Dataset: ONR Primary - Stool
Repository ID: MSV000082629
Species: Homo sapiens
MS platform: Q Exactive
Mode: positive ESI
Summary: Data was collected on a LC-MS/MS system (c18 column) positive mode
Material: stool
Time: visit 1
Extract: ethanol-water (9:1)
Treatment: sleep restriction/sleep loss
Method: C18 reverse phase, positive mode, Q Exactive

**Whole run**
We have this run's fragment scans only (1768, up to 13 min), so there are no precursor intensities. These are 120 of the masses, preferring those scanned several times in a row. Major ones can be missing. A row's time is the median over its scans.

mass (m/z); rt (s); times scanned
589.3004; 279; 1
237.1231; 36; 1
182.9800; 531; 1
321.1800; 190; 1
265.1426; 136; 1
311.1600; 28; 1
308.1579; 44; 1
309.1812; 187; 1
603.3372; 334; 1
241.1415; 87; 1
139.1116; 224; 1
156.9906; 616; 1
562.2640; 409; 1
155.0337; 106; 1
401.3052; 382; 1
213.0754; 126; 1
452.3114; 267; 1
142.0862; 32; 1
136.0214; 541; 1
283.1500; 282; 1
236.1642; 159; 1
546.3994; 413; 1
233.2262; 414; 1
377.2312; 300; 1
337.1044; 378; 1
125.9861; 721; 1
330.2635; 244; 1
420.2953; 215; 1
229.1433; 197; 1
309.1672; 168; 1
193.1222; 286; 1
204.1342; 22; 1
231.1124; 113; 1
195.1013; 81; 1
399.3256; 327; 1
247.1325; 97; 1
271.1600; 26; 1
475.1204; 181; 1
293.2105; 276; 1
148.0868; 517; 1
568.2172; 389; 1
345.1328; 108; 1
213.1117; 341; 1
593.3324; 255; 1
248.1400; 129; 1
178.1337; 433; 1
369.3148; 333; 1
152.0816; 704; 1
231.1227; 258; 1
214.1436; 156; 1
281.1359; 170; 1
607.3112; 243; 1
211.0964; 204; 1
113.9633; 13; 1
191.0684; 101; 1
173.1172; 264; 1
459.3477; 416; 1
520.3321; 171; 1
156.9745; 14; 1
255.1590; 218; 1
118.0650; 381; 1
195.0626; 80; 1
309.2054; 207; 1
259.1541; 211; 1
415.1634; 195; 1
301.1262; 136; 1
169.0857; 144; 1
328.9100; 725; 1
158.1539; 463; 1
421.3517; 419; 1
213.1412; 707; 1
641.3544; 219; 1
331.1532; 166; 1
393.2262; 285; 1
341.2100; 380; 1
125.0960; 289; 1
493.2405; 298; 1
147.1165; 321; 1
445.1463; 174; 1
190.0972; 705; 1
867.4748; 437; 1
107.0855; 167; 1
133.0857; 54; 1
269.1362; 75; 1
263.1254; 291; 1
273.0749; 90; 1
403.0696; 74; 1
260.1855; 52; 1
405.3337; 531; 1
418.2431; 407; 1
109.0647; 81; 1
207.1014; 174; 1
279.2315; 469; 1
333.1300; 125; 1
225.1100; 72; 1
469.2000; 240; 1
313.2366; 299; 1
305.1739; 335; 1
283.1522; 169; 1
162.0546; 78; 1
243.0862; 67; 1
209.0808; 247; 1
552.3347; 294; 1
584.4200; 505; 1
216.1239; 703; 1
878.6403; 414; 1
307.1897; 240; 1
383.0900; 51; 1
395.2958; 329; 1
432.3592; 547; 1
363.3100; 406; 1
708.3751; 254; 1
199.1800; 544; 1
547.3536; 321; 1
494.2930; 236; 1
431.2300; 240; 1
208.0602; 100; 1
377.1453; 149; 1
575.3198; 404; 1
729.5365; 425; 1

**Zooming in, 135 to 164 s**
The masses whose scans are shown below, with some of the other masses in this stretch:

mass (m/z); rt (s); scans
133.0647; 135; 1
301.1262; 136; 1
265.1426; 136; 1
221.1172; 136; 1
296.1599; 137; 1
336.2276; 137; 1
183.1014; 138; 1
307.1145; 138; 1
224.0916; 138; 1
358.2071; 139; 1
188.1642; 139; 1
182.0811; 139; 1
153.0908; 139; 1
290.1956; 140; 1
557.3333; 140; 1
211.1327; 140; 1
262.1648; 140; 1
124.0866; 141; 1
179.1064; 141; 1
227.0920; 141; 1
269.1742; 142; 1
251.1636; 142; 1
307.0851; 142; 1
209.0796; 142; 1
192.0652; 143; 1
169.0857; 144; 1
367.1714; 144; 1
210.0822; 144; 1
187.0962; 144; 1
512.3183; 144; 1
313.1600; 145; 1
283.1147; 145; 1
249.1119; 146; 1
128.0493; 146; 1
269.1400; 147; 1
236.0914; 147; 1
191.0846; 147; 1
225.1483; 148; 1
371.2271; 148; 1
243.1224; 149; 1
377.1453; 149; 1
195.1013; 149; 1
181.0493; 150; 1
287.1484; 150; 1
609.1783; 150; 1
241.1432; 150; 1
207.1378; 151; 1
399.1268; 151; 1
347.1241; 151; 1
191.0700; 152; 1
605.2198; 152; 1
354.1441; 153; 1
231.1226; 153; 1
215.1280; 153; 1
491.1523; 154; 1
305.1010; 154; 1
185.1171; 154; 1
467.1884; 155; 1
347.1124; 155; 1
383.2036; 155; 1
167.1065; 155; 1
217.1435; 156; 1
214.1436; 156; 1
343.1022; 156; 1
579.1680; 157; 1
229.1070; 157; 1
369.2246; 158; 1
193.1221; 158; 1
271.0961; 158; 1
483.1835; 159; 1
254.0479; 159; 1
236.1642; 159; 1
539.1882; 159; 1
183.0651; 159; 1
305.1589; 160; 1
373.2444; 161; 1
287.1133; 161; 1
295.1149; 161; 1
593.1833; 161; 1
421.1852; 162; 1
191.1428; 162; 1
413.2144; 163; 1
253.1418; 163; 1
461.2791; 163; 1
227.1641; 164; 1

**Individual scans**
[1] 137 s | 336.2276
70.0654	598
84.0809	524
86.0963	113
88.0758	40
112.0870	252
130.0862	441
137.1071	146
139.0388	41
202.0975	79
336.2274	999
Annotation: Best ion formula, uncertain: C18H30N3O3+. This scan alone may not settle the call.
Assigned peaks:
  m/z 336.2274 C18H30N3O3+ precursor
  m/z 139.0388 C7H7O3+ loss of C11H23N3
  m/z 137.1071 C8H13N2+ loss of C10H17NO3
  m/z 130.0862 C6H12NO2+
  m/z 112.0870 C5H10N3+
  m/z 88.0758 C4H10NO+
  m/z 86.0963 C5H12N+
  m/z 84.0809 C5H10N+
  m/z 70.0654 C4H8N+

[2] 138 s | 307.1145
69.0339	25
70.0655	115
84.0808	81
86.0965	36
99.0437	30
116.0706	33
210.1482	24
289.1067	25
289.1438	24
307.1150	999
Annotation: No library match. Candidate ion formulas, none certain: C12H23N2O3S2+ 0.55. Top candidate: [M+H]+ of C12H22N2O3S2. If C12H23N2O3S2+: assigned product ions: 210.1482 C12H20NO2+, 116.0706 C5H10NO2+, 99.0437 C5H7O2+, 86.0965 C5H12N+, 84.0808 C5H10N+, 70.0655 C4H8N+, 69.0339 C4H5O+.

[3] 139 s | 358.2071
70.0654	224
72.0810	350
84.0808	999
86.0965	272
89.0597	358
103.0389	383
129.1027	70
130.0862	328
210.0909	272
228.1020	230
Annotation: Best ion formula, uncertain: C14H32NO9+. This ion alone may not settle the call.
Assigned peaks:
  m/z 130.0862 C6H12NO2+
  m/z 103.0389 C4H7O3+
  m/z 89.0597 C4H9O2+
  m/z 86.0965 C5H12N+
  m/z 84.0808 C5H10N+
  m/z 72.0810 C4H10N+
  m/z 70.0654 C4H8N+

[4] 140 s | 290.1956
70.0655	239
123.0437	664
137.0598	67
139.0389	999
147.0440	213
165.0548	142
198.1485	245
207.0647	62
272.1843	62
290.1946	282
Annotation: Composition C14H28NO5+; not identified further. This scan alone may not settle the call.
Assigned peaks:
  m/z 290.1946 C14H28NO5+ precursor
  m/z 198.1485 C11H20NO2+ loss of C3H8O3
  m/z 147.0440 C9H7O2+
  m/z 139.0389 C7H7O3+
  m/z 137.0598 C8H9O2+
  m/z 123.0437 C7H7O2+
  m/z 70.0655 C4H8N+

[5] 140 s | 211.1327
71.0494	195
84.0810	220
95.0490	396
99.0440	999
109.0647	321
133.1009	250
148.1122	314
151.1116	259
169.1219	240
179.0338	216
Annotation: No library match. Formula: undetermined. Neutral losses: C2H2O to 169.1219, C2H4O2 to 151.1116. Small ions: 151.1116 C10H15O+, 148.1122 C10H14N+, 133.1009 C10H13+, 109.0647 C7H9O+, 99.0440 C5H7O2+, 95.0490 C6H7O+, 71.0494 C4H7O+.

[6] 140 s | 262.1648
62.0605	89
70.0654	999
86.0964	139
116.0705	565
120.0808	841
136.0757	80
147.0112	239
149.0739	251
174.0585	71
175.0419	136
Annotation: Best ion formula, uncertain: C12H24NO5+.
Assigned peaks:
  m/z 136.0757 C8H10NO+
  m/z 120.0808 C8H10N+
  m/z 116.0705 C5H10NO2+ loss of C7H14O3
  m/z 86.0964 C5H12N+ loss of C7H12O5
  m/z 70.0654 C4H8N+ loss of C8H16O5
  m/z 62.0605 C2H8NO+

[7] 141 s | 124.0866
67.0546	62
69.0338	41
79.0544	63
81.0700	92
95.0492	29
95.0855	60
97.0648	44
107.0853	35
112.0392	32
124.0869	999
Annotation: Ion C6H10N3+, likely [M+H]+ of C6H9N3; structure open.

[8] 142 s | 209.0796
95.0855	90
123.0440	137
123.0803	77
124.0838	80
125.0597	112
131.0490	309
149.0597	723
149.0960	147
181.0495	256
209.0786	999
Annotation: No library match. Formula: undetermined. Neutral losses: C2H4 to 181.0495, C2H4O2 to 149.0597, C3H2O3 to 123.0803. Small ions: 149.0960 C10H13O+, 125.0597 C7H9O2+, 123.0803 C8H11O+, 123.0440 C7H7O2+, 95.0855 C7H11+.

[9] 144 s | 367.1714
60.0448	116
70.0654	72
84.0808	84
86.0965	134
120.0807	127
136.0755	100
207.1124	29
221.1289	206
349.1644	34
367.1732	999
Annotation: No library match. Candidate ion formulas, none certain: C14H27N2O9+ 0.20. Small ions: 136.0755 C8H10NO+, 120.0807 C8H10N+, 86.0965 C5H12N+, 84.0808 C5H10N+, 70.0654 C4H8N+, 60.0448 C2H6NO+.

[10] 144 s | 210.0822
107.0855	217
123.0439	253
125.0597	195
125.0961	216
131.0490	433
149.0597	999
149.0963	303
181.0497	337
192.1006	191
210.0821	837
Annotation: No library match. Formula: undetermined. Small ions: 149.0963 C10H13O+.

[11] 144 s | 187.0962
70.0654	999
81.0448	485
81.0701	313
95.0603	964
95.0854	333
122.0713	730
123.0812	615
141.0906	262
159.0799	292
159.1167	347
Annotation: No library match. Formula: undetermined. Neutral losses: CH2O2 to 141.0906, CH2O2 + H2O to 123.0812. Small ions: 141.0906 C8H13O2+, 122.0713 C6H8N3+, 95.0854 C7H11+, 95.0603 C5H7N2+, 81.0701 C6H9+, 81.0448 C4H5N2+, 70.0654 C4H8N+.

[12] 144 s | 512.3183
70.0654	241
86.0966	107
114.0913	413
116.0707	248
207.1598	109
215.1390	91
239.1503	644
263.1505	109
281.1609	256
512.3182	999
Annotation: Ion C23H42N7O6+, likely [M+H]+ of C23H41N7O6; structure open.
Assigned peaks:
  m/z 512.3182 C23H42N7O6+ precursor
  m/z 281.1609 C13H21N4O3+
  m/z 263.1505 C13H19N4O2+
  m/z 239.1503 C11H19N4O2+
  m/z 215.1390 C10H19N2O3+
  m/z 116.0707 C5H10NO2+
  m/z 114.0913 C6H12NO+
  m/z 86.0966 C5H12N+
  m/z 70.0654 C4H8N+

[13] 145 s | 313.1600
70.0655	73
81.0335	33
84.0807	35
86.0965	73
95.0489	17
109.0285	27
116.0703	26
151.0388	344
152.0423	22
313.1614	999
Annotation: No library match. Formula: undetermined. Small ions: 116.0703 C5H10NO2+, 109.0285 C6H5O2+, 86.0965 C5H12N+, 84.0807 C5H10N+, 81.0335 C5H5O+, 70.0655 C4H8N+.

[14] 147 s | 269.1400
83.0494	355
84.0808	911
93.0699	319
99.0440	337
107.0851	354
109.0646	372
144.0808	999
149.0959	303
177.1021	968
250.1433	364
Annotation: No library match. Formula: undetermined. Small ions: 149.0959 C10H13O+, 144.0808 C10H10N+, 109.0646 C7H9O+, 107.0851 C8H11+, 99.0440 C5H7O2+, 93.0699 C7H9+, 84.0808 C5H10N+, 83.0494 C5H7O+.

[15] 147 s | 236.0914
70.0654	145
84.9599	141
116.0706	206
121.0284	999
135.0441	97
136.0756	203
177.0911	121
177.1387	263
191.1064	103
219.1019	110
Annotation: Ion C12H14NO4+, likely [M+H]+ of C12H13NO4; structure open.
Assigned peaks:
  m/z 177.0911 C11H13O2+ loss of CHNO2
  m/z 136.0756 C8H10NO+ loss of C4H4O3
  m/z 135.0441 C8H7O2+ loss of C4H7NO2
  m/z 121.0284 C7H5O2+ loss of C5H9NO2
  m/z 116.0706 C5H10NO2+ loss of C7H4O2
  m/z 70.0654 C4H8N+ loss of C8H6O4

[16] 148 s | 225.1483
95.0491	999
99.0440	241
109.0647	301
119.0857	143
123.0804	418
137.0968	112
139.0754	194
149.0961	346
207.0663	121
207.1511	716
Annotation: Ion C13H21O3+, likely [M+H]+ of C13H20O3; structure open.
Assigned peaks:
  m/z 149.0961 C10H13O+ loss of C3H8O2
  m/z 139.0754 C8H11O2+ loss of C5H10O
  m/z 137.0968 C9H13O+ loss of C4H8O2
  m/z 123.0804 C8H11O+ loss of C5H10O2
  m/z 119.0857 C9H11+ loss of C4H10O3
  m/z 109.0647 C7H9O+ loss of C6H12O2
  m/z 99.0440 C5H7O2+ loss of C8H14O
  m/z 95.0491 C6H7O+ loss of C7H14O2

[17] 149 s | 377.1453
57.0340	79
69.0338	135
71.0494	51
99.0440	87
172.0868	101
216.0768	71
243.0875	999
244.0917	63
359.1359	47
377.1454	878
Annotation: Putatively Riboflavin (C17H20N4O6, [M+H]+): Cc1cc2nc3c(=O)[nH]c(=O)nc-3n(CC(O)C(O)C(O)CO)c2cc1C.
Assigned peaks:
  m/z 377.1454 C17H21N4O6+ precursor
  m/z 359.1359 C17H19N4O5+ loss of H2O
  m/z 243.0875 C12H11N4O2+ (piece *n1c2nc(=O)[nH]c(=O)c-2nc2cc(C)c(C)cc21)
  m/z 216.0768 C11H10N3O2+ loss of C6H11NO4
  m/z 172.0868 C10H10N3+
  m/z 99.0440 C5H7O2+
  m/z 71.0494 C4H7O+
  m/z 69.0338 C4H5O+
  m/z 57.0340 C3H5O+

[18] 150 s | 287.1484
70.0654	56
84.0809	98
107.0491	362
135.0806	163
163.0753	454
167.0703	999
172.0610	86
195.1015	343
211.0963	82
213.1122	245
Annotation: Tentatively COc1cc(CCCO)cc(OC)c1OC(CO)CO (C14H22O6, [M+H]+).
Assigned peaks:
  m/z 213.1122 C11H17O4+ loss of C3H6O2
  m/z 211.0963 C11H15O4+ loss of C3H8O2
  m/z 195.1015 C11H15O3+ loss of C3H8O3
  m/z 167.0703 C9H11O3+ loss of C5H12O3
  m/z 135.0806 C9H11O+ loss of C5H12O5
  m/z 107.0491 C7H7O+ loss of C7H16O5
Structure candidates for C14H22O6 [M+H]+, most likely first:
  COc1cc(CCCO)cc(OC)c1OC(CO)CO: 0.67
  not listed: 0.33

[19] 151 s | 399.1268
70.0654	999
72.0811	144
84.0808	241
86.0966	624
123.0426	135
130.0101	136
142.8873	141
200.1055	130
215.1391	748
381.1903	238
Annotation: Comes out with scan 17, and the two masses fit one molecule, C17H20N4O6, as [M+H]+ there and [M+Na]+ here. Without that clue: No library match. Candidate ion formulas, none certain: C12H24N4O9P+ 0.13; C17H20N4NaO6+ 0.11. Small ions: 86.0966 C5H12N+, 84.0808 C5H10N+, 72.0811 C4H10N+, 70.0654 C4H8N+.

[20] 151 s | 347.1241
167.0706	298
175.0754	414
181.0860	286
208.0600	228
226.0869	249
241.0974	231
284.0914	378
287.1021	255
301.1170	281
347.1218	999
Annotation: Ion C17H19N2O6+, likely [M+H]+ of C17H18N2O6; structure open.
Assigned peaks:
  m/z 347.1218 C17H19N2O6+ precursor
  m/z 287.1021 C15H15N2O4+ loss of C2H4O2
  m/z 284.0914 C16H14NO4+ loss of CH5NO2
  m/z 241.0974 C14H13N2O2+ loss of C3H6O4
  m/z 226.0869 C14H12NO2+ loss of C3H7NO4
  m/z 208.0600 C10H10NO4+ loss of C7H9NO2
  m/z 181.0860 C10H13O3+ loss of C7H6N2O3
  m/z 175.0754 C11H11O2+ loss of C6H8N2O4
  m/z 167.0706 C9H11O3+ loss of C8H8N2O3
Structure candidates for C17H18N2O6 [M+H]+, most likely first:
  Miraxanthin V, O=C(O)C1=CC(=CC=NCCc2ccc(O)c(O)c2)CC(C(=O)O)N1: 0.12
  not listed: 0.88

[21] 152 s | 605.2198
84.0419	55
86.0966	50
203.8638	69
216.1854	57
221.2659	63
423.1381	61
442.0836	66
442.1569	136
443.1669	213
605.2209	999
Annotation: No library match. Formula: undetermined. Neutral losses: C6H10O5 to 443.1669. Small ions: 86.0966 C5H12N+.

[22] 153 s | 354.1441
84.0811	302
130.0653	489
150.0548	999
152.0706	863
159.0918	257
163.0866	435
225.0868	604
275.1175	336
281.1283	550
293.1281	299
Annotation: Ion C19H20N3O4+, likely [M+H]+ of C19H19N3O4; structure open.
Assigned peaks:
  m/z 293.1281 C18H17N2O2+ loss of CH3NO2
  m/z 281.1283 C17H17N2O2+ loss of C2H3NO2
  m/z 275.1175 C18H15N2O+ loss of CH5NO3
  m/z 225.0868 C10H13N2O4+ loss of C9H7N
  m/z 163.0866 C9H11N2O+ loss of C10H9NO3
  m/z 159.0918 C10H11N2+ loss of C9H9NO4
  m/z 152.0706 C8H10NO2+
  m/z 150.0548 C8H8NO2+
  m/z 130.0653 C9H8N+
  m/z 84.0811 C5H10N+
Structure candidates for C19H19N3O4 [M+H]+, most likely first:
  Cc1ncc(CO)c(C2NC(C(=O)O)Cc3c2[nH]c2ccccc32)c1O: 0.46
  Cc1ncc(CO)c(C=NC(Cc2c[nH]c3ccccc23)C(=O)O)c1O: 0.09
  O=C(O)C1=CC(=CC=NC(Cc2c[nH]c3ccccc23)C(=O)O)CCN1: 0.03
  not listed: 0.42

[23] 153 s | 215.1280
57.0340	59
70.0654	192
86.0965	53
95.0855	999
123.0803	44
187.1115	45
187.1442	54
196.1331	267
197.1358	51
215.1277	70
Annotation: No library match. Formula: undetermined. Small ions: 95.0855 C7H11+, 86.0965 C5H12N+, 70.0654 C4H8N+, 57.0340 C3H5O+.

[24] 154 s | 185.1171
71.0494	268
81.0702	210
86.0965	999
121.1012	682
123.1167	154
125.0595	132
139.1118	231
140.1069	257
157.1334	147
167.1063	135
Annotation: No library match. Formula: undetermined. Neutral losses: H2O to 167.1063, CH2O2 to 139.1118, CH2O2 + H2O to 121.1012. Small ions: 140.1069 C8H14NO+, 139.1118 C9H15O+, 125.0595 C7H9O2+, 123.1167 C9H15+, 121.1012 C9H13+, 81.0702 C6H9+, 71.0494 C4H7O+.

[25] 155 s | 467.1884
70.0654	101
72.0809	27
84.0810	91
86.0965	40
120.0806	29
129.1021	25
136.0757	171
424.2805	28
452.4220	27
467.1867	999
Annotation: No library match. Candidate ion formulas, none certain: C19H27N6O8+ 0.12. Small ions: 136.0757 C8H10NO+, 129.1021 C6H13N2O+, 120.0806 C8H10N+, 86.0965 C5H12N+, 84.0810 C5H10N+, 72.0809 C4H10N+, 70.0654 C4H8N+.

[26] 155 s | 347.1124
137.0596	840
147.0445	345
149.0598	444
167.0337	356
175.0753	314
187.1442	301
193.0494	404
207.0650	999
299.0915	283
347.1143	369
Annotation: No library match. Formula: undetermined.

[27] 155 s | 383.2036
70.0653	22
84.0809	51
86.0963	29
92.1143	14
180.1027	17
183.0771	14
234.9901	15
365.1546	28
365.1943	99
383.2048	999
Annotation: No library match. Candidate ion formulas, none certain: C14H32N4O6P+ 0.23. Neutral losses: H2O to 365.1943. Small ions: 86.0963 C5H12N+, 84.0809 C5H10N+, 70.0653 C4H8N+.

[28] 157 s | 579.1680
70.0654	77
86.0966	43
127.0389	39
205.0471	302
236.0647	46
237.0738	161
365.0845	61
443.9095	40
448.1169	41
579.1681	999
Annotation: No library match. Formula: undetermined. Small ions: 127.0389 C6H7O3+, 86.0966 C5H12N+, 70.0654 C4H8N+.

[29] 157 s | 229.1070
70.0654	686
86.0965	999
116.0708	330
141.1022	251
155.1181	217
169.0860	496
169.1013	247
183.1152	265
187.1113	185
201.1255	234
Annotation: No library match. Formula: undetermined. Neutral losses: C2H4O2 to 169.0860. Small ions: 155.1181 C8H15N2O+, 86.0965 C5H12N+, 70.0654 C4H8N+.

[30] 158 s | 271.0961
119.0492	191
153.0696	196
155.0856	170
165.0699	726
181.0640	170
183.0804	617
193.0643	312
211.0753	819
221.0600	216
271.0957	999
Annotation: [M+H]+ of C16H14O4; a weak lead is COc1cc(C=Cc2ccc(O)c(C=O)c2)ccc1O or something close to it. Class: Stilbenes.
Assigned peaks:
  m/z 271.0957 C16H15O4+ precursor
  m/z 221.0600 C15H9O2+
  m/z 211.0753 C14H11O2+ loss of C2H4O2
  m/z 193.0643 C14H9O+ loss of C2H6O3
  m/z 183.0804 C13H11O+ loss of C3H4O3
  m/z 181.0640 C13H9O+ loss of C3H6O3
  m/z 165.0699 C13H9+ loss of C3H6O4
  m/z 155.0856 C12H11+ loss of C4H4O4
  m/z 153.0696 C12H9+ loss of C4H6O4
  m/z 119.0492 C8H7O+ loss of C8H8O3
Structure candidates for C16H14O4 [M+H]+, most likely first:
  COc1cc(C=Cc2ccc(O)c(C=O)c2)ccc1O: 0.12
  COc1cc(C=Cc2ccc(O)cc2)cc(C=O)c1O (in silico): 0.05
  not listed: 0.83

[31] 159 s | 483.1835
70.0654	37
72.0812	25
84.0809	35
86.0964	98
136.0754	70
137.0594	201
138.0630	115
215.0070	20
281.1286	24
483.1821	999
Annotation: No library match. Formula: undetermined. Small ions: 136.0754 C8H10NO+, 86.0964 C5H12N+, 84.0809 C5H10N+, 72.0812 C4H10N+, 70.0654 C4H8N+.

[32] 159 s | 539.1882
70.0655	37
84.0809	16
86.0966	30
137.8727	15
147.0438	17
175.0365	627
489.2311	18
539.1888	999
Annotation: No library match. Formula: undetermined. Small ions: 70.0655 C4H8N+.

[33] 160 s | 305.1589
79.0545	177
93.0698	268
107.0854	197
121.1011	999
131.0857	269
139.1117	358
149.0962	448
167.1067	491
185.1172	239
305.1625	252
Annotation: Ion C14H25O7+, likely [M+H]+ of C14H24O7; structure open.
Assigned peaks:
  m/z 305.1625 C14H25O7+ precursor
  m/z 185.1172 C10H17O3+ loss of C4H8O4
  m/z 167.1067 C10H15O2+ loss of C4H10O5
  m/z 149.0962 C10H13O+
  m/z 139.1117 C9H15O+ loss of C5H10O6
  m/z 131.0857 C10H11+
  m/z 121.1011 C9H13+ loss of C5H12O7
  m/z 107.0854 C8H11+ loss of C6H14O7
  m/z 93.0698 C7H9+
  m/z 79.0545 C6H7+

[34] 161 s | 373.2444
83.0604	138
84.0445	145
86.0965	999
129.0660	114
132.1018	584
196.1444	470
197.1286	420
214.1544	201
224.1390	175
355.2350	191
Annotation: Ion C17H33N4O5+, likely [M+H]+ of C17H32N4O5; structure open.
Assigned peaks:
  m/z 355.2350 C17H31N4O4+ loss of H2O
  m/z 224.1390 C11H18N3O2+ loss of C6H15NO3
  m/z 214.1544 C10H20N3O2+ loss of C7H13NO3
  m/z 197.1286 C10H17N2O2+ loss of C7H16N2O3
  m/z 196.1444 C10H18N3O+ loss of C7H15NO4
  m/z 132.1018 C6H14NO2+
  m/z 129.0660 C5H9N2O2+
  m/z 86.0965 C5H12N+
  m/z 84.0445 C4H6NO+
  m/z 83.0604 C4H7N2+
Structure candidates for C17H32N4O5 [M+H]+, most likely first:
  Gln-Ile-Leu, CCC(C)C(NC(=O)C(N)CCC(N)=O)C(=O)NC(CC(C)C)C(=O)O: 0.08
  Gln-Leu-Ile, CCC(C)C(NC(=O)C(CC(C)C)NC(=O)C(N)CCC(N)=O)C(=O)O: 0.05
  Gln-Leu-Leu, CC(C)CC(NC(=O)C(CC(C)C)NC(=O)C(N)CCC(N)=O)C(=O)O: 0.05
  not listed: 0.82

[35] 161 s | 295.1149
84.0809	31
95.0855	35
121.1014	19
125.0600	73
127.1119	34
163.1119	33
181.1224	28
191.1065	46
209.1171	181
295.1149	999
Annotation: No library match. Formula: undetermined. Small ions: 163.1119 C11H15O+, 127.1119 C8H15O+, 125.0600 C7H9O2+, 121.1014 C9H13+, 95.0855 C7H11+, 84.0809 C5H10N+.

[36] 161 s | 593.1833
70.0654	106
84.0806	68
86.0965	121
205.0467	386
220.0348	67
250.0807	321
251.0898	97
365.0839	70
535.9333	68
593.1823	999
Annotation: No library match. Formula: undetermined. Small ions: 86.0965 C5H12N+, 84.0806 C5H10N+, 70.0654 C4H8N+.

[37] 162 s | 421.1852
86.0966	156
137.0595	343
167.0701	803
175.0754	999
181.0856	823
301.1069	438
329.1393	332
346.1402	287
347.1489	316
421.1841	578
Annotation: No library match. Formula: undetermined. Small ions: 86.0966 C5H12N+.

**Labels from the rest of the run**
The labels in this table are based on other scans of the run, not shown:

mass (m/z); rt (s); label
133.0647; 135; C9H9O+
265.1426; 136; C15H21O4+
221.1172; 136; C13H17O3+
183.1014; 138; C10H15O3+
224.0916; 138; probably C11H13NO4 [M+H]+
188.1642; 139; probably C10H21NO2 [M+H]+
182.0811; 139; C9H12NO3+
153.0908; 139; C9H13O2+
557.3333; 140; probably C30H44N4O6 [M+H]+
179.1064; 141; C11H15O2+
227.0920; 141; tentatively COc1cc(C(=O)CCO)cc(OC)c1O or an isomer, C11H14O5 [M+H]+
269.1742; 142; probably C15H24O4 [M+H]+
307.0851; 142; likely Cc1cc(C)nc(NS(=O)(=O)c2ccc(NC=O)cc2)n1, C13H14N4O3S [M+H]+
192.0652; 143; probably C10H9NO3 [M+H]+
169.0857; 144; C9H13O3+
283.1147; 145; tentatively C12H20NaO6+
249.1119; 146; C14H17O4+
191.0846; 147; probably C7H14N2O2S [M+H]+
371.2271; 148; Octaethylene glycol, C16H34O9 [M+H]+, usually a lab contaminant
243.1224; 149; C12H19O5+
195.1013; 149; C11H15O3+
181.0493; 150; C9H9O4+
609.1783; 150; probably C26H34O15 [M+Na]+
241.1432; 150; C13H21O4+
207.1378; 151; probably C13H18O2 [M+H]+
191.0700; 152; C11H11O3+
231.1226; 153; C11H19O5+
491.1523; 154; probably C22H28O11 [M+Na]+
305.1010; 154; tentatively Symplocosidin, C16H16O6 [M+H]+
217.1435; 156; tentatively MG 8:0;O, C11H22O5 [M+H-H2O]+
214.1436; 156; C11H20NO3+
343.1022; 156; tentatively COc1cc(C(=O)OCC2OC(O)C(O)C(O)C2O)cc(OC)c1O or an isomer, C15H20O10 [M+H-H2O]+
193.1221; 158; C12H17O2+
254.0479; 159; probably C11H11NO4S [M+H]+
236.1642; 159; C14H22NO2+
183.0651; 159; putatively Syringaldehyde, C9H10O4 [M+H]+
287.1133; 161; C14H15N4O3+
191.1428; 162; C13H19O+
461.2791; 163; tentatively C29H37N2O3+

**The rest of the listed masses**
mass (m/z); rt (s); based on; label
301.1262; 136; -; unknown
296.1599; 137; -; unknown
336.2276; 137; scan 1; tentatively C18H30N3O3+
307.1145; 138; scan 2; unknown
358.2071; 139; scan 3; tentatively C14H32NO9+
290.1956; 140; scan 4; probably C14H28NO5+
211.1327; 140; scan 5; unknown
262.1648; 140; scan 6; tentatively C12H24NO5+
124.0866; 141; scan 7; probably C6H9N3 [M+H]+
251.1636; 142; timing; probably [M+H-H2O]+ of the molecule that gives 269.1742 (C15H24O4)
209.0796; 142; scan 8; unknown
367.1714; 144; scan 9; unknown
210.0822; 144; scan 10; unknown
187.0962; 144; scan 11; unknown
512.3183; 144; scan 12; probably C23H41N7O6 [M+H]+
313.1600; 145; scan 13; unknown
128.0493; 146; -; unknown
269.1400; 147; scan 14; unknown
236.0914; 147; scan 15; probably C12H13NO4 [M+H]+
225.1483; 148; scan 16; probably C13H20O3 [M+H]+
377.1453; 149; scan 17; putatively Riboflavin, C17H20N4O6 [M+H]+
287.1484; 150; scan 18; tentatively COc1cc(CCCO)cc(OC)c1OC(CO)CO, C14H22O6 [M+H]+
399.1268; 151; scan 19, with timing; probably [M+Na]+ of the molecule that gives 377.1453 (putatively Riboflavin)
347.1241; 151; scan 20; probably C17H18N2O6 [M+H]+
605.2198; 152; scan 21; unknown
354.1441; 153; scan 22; probably C19H19N3O4 [M+H]+
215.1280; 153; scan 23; unknown
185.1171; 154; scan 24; unknown
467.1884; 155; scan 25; unknown
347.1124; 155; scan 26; unknown
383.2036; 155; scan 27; unknown
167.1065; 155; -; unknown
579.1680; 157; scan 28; unknown
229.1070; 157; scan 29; unknown
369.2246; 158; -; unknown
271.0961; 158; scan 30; tentatively COc1cc(C=Cc2ccc(O)c(C=O)c2)ccc1O or an isomer, C16H14O4 [M+H]+
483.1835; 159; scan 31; unknown
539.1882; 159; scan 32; unknown
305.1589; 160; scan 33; probably C14H24O7 [M+H]+
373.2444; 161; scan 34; probably C17H32N4O5 [M+H]+
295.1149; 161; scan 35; unknown
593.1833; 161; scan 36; unknown
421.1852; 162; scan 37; unknown
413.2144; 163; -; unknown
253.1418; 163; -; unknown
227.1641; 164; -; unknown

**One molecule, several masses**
- At 142 s, 2 masses probably come from one molecule, C15H24O4: 269.1742 [M+H]+ and 251.1636 [M+H-H2O]+.
- At 149 s, 2 masses probably come from one molecule, putatively Riboflavin (C17H20N4O6): 377.1453 [M+H]+ and 399.1268 [M+Na]+.